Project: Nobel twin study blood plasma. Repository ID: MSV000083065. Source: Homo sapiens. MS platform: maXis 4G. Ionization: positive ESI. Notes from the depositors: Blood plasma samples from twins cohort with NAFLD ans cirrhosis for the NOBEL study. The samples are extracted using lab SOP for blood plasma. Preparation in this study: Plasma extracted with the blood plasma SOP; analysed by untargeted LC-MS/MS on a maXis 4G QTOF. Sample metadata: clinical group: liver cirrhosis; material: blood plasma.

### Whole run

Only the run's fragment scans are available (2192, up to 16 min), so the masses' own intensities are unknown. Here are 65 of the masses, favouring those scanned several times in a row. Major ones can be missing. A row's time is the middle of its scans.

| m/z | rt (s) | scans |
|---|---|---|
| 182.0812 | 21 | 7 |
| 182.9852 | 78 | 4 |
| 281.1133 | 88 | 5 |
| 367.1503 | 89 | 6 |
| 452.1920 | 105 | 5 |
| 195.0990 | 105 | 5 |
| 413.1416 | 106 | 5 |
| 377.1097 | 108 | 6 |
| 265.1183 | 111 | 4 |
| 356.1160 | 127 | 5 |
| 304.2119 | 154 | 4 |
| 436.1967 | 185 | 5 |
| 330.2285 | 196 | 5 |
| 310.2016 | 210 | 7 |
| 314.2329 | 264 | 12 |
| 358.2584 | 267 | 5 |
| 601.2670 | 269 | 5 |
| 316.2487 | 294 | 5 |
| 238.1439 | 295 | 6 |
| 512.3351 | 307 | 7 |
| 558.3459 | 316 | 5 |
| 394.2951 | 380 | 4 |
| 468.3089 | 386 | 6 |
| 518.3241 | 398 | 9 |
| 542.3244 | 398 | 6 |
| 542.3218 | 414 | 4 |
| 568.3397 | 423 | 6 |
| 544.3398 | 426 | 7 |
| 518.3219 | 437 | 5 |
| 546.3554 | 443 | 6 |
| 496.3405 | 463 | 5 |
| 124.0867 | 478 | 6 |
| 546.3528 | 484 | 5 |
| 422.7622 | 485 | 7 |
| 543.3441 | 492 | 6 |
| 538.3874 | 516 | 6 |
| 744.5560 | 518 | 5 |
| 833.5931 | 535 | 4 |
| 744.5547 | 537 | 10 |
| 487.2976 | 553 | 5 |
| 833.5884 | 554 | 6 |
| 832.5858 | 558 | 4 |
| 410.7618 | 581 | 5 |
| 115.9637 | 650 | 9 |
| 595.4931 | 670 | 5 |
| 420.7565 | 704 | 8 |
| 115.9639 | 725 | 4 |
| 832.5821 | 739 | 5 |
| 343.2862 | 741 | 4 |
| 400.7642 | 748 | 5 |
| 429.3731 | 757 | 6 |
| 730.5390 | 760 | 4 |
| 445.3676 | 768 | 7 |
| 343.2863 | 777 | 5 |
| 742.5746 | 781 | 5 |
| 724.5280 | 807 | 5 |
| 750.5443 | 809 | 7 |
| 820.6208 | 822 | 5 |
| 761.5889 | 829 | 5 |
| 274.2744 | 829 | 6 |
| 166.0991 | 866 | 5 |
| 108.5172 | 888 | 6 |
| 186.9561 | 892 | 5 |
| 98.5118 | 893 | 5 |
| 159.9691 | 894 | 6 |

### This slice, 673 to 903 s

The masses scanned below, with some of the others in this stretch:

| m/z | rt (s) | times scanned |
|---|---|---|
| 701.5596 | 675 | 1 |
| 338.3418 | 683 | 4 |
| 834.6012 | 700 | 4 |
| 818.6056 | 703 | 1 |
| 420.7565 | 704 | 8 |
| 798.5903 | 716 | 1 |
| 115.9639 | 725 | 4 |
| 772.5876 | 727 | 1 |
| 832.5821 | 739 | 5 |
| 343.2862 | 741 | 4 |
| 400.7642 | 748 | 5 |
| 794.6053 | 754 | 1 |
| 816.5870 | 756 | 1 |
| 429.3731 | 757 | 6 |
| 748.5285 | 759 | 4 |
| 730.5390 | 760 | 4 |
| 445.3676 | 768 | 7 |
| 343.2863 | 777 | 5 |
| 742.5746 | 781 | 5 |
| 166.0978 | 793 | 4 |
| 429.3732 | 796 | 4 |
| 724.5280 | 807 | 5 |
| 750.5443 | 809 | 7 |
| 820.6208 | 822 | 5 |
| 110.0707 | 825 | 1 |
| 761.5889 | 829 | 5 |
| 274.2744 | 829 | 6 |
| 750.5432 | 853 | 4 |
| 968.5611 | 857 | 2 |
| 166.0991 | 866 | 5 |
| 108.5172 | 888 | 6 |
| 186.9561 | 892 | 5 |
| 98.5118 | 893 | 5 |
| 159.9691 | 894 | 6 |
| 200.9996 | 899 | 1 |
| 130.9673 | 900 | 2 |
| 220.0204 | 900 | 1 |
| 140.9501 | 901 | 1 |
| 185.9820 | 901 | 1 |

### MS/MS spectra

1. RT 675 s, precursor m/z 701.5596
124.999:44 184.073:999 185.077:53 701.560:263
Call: Ion C39H78N2O6P+, likely [M+H]+ of C39H77N2O6P; structure open. Class: Sphingolipids.
Peak assignments: m/z 701.560 C39H78N2O6P+ precursor | m/z 184.073 C5H15NO4P+ | m/z 124.999 C2H6O4P+

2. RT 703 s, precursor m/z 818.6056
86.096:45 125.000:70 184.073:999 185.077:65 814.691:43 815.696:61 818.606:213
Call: Ion C48H85NO7P+, likely [M+H]+ of C48H84NO7P; structure open. Class: Glycerophospholipids.
Peak assignments: m/z 818.606 C48H85NO7P+ precursor | m/z 184.073 C5H15NO4P+ | m/z 125.000 C2H6O4P+ | m/z 86.096 C5H12N+

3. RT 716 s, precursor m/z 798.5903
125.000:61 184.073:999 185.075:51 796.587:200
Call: Best ion formula, uncertain: C45H83NO8P+.

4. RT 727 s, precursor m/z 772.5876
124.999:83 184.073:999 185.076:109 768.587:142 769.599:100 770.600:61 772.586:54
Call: Best ion formula, uncertain: C43H83NO8P+. Class: Glycerophospholipids. A better scan would help confirm this.
Peak assignments: m/z 772.586 C43H83NO8P+ precursor | m/z 184.073 C5H15NO4P+

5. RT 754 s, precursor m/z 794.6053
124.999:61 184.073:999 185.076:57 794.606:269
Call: Level 3: PC O-38:5 | C46H84NO7P | [M+H]+.
Peak assignments: m/z 794.606 C46H85NO7P+ precursor | m/z 184.073 C5H15NO4P+ | m/z 124.999 C2H6O4P+

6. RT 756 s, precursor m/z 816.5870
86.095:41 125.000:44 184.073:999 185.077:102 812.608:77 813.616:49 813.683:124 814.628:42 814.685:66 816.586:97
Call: Comes out with scan 5, and the two masses fit one molecule, C46H84NO7P, as [M+H]+ there and [M+Na]+ here. That would make the ion C46H84NNaO7P+.

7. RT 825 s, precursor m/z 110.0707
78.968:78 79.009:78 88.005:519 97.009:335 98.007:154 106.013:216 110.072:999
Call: Ion C5H8N3+, likely [M+H]+ of C5H7N3; structure open.

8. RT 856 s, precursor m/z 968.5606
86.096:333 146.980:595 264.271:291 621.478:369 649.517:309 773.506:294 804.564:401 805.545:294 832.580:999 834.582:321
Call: Small ions: 86.096 C5H12N+. Possible markers: 86.096 (leucine or isoleucine immonium).

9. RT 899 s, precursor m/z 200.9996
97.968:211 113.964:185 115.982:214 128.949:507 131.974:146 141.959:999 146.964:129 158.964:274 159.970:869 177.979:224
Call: Likely inorganic or metal-containing ion.

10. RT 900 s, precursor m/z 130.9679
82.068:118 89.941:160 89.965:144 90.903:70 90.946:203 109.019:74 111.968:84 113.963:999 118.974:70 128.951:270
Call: Likely inorganic or metal-containing ion.

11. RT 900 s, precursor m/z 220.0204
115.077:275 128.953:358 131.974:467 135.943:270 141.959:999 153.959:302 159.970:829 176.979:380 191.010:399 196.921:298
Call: Likely inorganic or metal-containing ion.

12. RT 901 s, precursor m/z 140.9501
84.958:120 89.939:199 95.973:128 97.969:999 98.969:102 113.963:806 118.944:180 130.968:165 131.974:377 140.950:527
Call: Likely inorganic or metal-containing ion.

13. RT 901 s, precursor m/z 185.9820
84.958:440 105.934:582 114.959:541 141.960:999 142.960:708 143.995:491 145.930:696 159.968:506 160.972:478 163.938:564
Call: Likely inorganic or metal-containing ion.

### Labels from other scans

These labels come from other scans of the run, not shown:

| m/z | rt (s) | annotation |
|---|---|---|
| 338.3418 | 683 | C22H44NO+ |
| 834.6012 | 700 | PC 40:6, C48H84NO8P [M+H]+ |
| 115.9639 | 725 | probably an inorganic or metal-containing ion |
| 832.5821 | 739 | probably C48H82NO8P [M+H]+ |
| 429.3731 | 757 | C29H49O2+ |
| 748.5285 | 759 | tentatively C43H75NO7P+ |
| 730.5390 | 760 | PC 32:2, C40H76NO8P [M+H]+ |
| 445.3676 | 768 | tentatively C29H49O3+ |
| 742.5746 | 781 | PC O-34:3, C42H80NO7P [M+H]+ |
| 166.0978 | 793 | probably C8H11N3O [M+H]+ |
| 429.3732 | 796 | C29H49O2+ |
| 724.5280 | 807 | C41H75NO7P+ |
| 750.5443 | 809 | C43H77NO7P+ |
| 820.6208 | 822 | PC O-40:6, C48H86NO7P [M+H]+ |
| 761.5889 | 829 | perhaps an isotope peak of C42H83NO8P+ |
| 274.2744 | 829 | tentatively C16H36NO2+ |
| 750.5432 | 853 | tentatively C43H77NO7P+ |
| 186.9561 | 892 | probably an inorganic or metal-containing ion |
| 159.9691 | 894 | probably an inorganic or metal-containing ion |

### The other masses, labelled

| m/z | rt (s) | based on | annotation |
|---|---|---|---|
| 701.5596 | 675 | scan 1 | probably C39H77N2O6P [M+H]+ |
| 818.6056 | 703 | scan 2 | probably C48H84NO7P [M+H]+ |
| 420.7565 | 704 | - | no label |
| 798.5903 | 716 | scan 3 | perhaps an isotope peak of C45H83NO8P+ |
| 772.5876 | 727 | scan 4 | tentatively C43H83NO8P+ |
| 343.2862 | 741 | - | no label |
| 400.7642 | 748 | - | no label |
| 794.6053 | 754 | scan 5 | PC O-38:5, C46H84NO7P [M+H]+ |
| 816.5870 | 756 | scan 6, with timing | probably [M+Na]+ of the molecule that gives 794.6053 (PC O-38:5) |
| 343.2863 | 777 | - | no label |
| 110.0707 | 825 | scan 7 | probably C5H7N3 [M+H]+ |
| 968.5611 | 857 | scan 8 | no label |
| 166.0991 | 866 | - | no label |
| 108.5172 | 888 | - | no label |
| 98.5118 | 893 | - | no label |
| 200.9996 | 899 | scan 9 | probably an inorganic or metal-containing ion |
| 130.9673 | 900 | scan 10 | probably an inorganic or metal-containing ion |
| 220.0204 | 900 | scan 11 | probably an inorganic or metal-containing ion |
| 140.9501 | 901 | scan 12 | probably an inorganic or metal-containing ion |
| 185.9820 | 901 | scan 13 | probably an inorganic or metal-containing ion |

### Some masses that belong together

- At 754 s, 2 masses probably come from one molecule, PC O-38:5 (C46H84NO7P): 794.6053 [M+H]+ and 816.5870 [M+Na]+.